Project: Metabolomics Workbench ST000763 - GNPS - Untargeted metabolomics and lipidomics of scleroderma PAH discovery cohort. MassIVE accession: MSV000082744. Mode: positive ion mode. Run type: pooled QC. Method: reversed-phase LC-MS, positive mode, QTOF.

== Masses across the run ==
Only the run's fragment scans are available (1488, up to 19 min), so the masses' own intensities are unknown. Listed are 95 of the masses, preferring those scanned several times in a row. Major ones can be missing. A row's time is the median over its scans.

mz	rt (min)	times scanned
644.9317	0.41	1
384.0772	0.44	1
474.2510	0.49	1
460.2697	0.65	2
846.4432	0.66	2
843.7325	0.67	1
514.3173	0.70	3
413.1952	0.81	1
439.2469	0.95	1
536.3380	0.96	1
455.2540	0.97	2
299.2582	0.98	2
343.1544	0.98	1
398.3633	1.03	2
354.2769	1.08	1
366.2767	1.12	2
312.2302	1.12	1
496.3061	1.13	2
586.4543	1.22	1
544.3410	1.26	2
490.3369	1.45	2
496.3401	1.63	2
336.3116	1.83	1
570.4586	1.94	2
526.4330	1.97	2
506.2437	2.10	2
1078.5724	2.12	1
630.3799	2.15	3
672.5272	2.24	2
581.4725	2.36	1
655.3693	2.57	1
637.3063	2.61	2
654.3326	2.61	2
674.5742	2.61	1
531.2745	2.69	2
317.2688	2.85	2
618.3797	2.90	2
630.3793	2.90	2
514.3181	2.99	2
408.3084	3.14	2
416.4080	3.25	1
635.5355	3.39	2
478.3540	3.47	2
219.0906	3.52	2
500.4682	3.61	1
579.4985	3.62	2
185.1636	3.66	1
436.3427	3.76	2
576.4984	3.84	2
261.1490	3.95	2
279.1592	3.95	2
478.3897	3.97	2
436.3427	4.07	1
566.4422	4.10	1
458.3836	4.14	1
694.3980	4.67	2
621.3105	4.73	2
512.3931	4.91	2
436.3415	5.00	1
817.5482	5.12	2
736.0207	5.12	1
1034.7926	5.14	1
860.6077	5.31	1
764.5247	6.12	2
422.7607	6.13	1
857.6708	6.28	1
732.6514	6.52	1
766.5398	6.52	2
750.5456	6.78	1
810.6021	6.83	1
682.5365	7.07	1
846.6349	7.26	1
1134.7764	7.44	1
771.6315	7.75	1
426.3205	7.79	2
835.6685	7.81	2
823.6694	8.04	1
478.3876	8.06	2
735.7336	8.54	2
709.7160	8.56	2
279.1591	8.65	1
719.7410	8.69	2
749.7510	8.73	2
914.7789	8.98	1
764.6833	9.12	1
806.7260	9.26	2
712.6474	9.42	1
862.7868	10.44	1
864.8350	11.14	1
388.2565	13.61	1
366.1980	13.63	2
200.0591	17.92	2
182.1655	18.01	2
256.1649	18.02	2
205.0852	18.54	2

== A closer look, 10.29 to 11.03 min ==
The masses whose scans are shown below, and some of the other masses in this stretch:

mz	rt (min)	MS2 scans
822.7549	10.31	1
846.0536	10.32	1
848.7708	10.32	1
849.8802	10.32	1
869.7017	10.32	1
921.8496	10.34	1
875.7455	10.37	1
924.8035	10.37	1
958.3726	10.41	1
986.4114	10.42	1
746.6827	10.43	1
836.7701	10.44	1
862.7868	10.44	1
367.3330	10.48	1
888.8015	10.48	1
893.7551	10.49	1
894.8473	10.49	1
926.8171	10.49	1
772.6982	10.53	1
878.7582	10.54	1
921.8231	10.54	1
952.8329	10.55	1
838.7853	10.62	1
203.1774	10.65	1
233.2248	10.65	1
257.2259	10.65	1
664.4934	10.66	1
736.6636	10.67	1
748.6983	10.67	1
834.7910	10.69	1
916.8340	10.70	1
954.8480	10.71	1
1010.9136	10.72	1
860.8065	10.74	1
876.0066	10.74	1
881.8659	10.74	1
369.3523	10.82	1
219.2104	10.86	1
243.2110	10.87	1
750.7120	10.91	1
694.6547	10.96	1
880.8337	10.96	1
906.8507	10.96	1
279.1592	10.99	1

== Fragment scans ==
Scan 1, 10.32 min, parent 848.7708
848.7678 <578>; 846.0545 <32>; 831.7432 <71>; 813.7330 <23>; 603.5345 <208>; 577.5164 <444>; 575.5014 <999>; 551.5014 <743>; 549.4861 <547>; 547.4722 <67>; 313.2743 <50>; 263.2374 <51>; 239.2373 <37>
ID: Lipid: TG 50:2 (C53H98O6, [M+NH4]+).
Peak formulas, by exact mass: 263.2374 = C18H31O+; 313.2743 = C19H37O3+; 547.4722 = C35H63O4+; 549.4861 = C35H65O4+; 603.5345 = C39H71O4+; 831.7432 = C53H99O6+ loss of NH3; 848.7678 = C53H102NO6+ precursor

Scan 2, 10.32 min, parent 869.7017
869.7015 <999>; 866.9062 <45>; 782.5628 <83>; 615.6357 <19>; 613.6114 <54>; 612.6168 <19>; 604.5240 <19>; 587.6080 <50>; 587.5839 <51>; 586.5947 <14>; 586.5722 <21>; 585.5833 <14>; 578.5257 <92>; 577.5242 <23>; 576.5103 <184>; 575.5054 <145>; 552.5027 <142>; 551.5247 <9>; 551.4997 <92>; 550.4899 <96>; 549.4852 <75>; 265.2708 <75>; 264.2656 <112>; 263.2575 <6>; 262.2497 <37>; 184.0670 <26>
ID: Elutes with scan 1, and together they fit one molecule, C53H98O6, as [M+NH4]+ there and [M+K]+ here. The ion is then C53H98KO6+.
Peak formulas, by exact mass: 550.4899 = C37H67K+•; 551.4997 = C37H68K+; 575.5054 = C37H67O4+; 576.5103 = C37H68O4+•; 585.5833 = C37H77O4+; 586.5722 = C40H74O2+•; 613.6114 = C39H81O4+; 869.7015 = C53H98KO6+ precursor

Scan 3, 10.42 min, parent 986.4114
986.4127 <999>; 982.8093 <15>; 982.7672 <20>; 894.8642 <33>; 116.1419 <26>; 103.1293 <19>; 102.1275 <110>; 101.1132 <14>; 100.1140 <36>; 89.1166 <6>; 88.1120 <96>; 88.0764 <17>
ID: Small ions: 102.1275 C6H16N+, 88.1120 C5H14N+, 88.0764 C4H10NO+.

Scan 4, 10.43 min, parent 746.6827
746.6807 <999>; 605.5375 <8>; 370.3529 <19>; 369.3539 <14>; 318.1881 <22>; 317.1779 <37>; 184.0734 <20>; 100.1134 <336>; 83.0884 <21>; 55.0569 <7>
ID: Best ion formula, uncertain: C51H88NO2+. A better scan would help confirm this.

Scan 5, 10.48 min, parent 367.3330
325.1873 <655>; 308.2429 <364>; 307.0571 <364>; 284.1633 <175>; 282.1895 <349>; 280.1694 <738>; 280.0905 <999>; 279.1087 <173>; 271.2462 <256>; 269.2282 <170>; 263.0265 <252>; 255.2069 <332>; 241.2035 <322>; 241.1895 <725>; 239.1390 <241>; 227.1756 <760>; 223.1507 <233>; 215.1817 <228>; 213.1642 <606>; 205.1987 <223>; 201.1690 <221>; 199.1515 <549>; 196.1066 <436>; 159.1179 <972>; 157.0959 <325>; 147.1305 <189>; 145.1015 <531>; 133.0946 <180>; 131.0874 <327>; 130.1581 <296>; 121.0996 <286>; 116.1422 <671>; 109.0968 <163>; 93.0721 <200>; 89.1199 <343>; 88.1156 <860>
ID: Small ions: 159.1179 C12H15+, 145.1015 C11H13+.

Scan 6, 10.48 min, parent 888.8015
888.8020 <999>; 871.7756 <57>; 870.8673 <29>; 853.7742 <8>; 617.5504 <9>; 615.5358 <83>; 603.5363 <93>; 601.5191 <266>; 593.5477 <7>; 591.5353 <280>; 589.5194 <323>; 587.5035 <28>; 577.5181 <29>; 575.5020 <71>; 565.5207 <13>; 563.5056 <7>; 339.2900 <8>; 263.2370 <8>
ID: Lipid: TG 53:3 (C56H102O6, [M+NH4]+). Sum composition; the individual chains are not resolved.
Peak formulas, by exact mass: 575.5020 = C37H67O4+; 577.5181 = C37H69O4+; 587.5035 = C38H67O4+; 589.5194 = C38H69O4+; 591.5353 = C38H71O4+; 601.5191 = C39H69O4+; 603.5363 = C39H71O4+; 615.5358 = C40H71O4+; 871.7756 = C56H103O6+ loss of NH3; 888.8020 = C56H106NO6+ precursor

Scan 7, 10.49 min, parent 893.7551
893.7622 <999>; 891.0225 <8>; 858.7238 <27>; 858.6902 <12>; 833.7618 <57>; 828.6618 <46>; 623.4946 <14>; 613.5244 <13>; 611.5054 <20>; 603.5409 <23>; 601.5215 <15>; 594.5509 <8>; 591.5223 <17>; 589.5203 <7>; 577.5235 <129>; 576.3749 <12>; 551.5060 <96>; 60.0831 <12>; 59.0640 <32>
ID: Appears at about the same time as scan 6, and together they fit one molecule, C56H102O6, as [M+NH4]+ there and [M+Na]+ here. That would make the ion C56H102NaO6+.
Peak formulas, by exact mass: 551.5060 = C35H67O4+; 577.5235 = C37H69O4+; 893.7622 = C56H102NaO6+ precursor

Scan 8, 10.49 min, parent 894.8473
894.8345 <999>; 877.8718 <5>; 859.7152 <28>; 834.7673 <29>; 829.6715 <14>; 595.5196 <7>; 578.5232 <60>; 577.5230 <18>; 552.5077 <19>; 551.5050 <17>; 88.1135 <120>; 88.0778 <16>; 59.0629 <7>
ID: Best ion formula, uncertain: C56H112NO6+. A better scan would help confirm this.

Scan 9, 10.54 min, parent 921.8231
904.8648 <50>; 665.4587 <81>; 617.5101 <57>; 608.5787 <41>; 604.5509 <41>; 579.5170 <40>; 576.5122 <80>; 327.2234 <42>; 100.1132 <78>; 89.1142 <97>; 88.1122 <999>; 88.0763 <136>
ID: Small ions: 100.1132 C6H14N+, 88.1122 C5H14N+, 88.0763 C4H10NO+.

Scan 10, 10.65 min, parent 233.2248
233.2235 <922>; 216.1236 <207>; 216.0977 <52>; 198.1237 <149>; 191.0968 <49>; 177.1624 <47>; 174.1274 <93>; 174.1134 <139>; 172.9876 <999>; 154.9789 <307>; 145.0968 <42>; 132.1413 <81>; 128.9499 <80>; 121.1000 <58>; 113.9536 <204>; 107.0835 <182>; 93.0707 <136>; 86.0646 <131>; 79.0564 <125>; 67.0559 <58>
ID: No annotation.

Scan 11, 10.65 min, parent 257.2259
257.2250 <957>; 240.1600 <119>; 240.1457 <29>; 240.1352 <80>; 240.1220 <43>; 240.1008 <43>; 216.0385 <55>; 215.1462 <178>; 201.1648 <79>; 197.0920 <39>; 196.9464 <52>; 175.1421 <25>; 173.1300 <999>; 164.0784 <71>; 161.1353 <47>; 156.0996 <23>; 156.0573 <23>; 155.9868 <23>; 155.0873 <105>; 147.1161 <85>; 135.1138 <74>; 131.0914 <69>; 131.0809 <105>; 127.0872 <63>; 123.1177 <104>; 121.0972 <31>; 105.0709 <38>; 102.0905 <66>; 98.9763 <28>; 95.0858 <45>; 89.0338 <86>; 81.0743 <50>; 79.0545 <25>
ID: Small ions: 123.1177 C9H15+.

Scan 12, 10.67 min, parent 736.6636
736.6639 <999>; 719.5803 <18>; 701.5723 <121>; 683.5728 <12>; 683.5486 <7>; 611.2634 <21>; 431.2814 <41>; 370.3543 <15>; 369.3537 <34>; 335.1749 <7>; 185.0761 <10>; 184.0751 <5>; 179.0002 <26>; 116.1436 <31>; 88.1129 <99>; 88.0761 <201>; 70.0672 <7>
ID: Small ions: 116.1436 C7H18N+, 88.1129 C5H14N+, 88.0761 C4H10NO+.

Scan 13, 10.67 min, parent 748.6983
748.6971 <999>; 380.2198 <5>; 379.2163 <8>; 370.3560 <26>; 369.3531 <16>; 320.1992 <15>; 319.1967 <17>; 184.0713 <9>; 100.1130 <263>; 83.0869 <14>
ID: Best ion formula, uncertain: C51H90NO2+. (p = 0.43).
Peak formulas, by exact mass: 369.3531 = C27H45+; 748.6971 = C51H90NO2+ precursor

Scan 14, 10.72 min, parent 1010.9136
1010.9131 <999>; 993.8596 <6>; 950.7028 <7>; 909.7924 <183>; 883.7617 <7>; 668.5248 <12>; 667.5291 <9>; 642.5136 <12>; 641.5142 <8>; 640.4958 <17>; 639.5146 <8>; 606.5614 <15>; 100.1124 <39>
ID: Best ion formula, uncertain: C65H120NO6+. A better scan would help confirm this. (p = 0.71).
Peak formulas, by exact mass: 606.5614 = C42H72NO+; 641.5142 = C41H69O5+; 642.5136 = C40H68NO5+; 909.7924 = C59H105O6+; 1010.9131 = C65H120NO6+ precursor

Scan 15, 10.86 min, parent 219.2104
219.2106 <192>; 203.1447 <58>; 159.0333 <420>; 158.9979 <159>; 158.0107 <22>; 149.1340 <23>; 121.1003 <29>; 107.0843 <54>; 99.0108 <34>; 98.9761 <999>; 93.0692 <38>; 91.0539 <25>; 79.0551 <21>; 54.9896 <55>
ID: Best ion formula, uncertain: C16H27+. A better scan would help confirm this. Much of the strong signal is not assigned to this ion.

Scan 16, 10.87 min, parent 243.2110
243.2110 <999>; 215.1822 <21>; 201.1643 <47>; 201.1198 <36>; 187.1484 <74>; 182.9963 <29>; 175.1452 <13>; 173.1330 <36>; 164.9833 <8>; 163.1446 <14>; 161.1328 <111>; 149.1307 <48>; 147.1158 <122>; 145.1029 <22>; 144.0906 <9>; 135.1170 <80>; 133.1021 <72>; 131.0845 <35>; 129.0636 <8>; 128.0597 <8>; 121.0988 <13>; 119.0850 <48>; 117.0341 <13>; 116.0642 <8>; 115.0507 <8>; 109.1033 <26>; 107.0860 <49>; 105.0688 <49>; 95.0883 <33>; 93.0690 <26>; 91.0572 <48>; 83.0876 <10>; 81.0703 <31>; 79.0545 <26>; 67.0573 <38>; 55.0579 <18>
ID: Ion formula C18H27+; adduct and structure open.

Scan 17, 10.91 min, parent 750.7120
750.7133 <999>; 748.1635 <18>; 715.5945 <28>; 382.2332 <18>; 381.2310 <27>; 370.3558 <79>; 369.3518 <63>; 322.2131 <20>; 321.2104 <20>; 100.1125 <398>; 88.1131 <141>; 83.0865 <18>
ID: Small ions: 100.1125 C6H14N+, 88.1131 C5H14N+.

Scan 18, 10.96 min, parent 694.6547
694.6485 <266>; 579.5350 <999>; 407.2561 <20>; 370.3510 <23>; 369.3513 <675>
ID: Best ion formula, uncertain: C47H84NO2+. A better scan would help confirm this.

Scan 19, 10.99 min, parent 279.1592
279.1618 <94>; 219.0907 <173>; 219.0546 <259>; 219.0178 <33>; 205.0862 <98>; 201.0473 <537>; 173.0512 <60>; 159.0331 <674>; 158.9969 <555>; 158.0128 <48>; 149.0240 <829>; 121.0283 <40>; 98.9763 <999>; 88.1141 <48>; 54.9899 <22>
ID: Probably not a sample metabolite as such: calcium adduct ion, CaC10H27N2O4+. (p = 0.73)

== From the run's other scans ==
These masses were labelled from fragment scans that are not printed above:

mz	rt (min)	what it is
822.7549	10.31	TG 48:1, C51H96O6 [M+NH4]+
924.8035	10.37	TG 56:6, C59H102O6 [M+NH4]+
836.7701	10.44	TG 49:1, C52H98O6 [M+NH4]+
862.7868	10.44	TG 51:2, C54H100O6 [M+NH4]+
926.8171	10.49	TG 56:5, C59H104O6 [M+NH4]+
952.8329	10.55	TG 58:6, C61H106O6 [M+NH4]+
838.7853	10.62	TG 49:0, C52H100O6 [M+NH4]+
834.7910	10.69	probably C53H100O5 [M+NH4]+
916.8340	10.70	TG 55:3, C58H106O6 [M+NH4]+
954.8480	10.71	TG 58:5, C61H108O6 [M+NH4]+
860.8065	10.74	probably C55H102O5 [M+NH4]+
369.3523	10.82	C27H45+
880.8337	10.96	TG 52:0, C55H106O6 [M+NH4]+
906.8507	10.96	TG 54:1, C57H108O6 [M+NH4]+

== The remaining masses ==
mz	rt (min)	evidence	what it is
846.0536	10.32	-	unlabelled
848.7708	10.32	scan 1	TG 50:2, C53H98O6 [M+NH4]+
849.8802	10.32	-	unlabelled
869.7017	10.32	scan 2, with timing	probably [M+K]+ of the molecule that gives 848.7708 (TG 50:2)
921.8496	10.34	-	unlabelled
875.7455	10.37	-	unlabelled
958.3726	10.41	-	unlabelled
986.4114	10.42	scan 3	unlabelled
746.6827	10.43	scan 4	tentatively C51H88NO2+
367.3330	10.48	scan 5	unlabelled
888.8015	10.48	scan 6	TG 53:3, C56H102O6 [M+NH4]+
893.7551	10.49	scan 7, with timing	probably [M+Na]+ of the molecule that gives 888.8015 (TG 53:3)
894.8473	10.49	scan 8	tentatively C56H112NO6+
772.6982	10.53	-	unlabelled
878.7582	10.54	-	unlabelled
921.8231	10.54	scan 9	unlabelled
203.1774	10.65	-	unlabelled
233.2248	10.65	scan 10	unlabelled
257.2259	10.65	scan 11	unlabelled
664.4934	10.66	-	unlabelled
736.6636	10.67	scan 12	unlabelled
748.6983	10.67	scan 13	tentatively C51H90NO2+
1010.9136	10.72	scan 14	tentatively C65H120NO6+
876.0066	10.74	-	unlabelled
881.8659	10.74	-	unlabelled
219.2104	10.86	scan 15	tentatively C16H27+ (the spectrum may be mixed)
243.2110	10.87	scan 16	probably C18H27+
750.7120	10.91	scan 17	unlabelled
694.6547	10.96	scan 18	tentatively C47H84NO2+
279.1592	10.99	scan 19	probably a calcium adduct ion

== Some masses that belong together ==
- At 10.32 min, 2 masses probably come from one molecule, TG 50:2 (C53H98O6): 848.7708 [M+NH4]+ and 869.7017 [M+K]+.
- At 10.48 min, 2 masses probably come from one molecule, TG 53:3 (C56H102O6): 888.8015 [M+NH4]+ and 893.7551 [M+Na]+.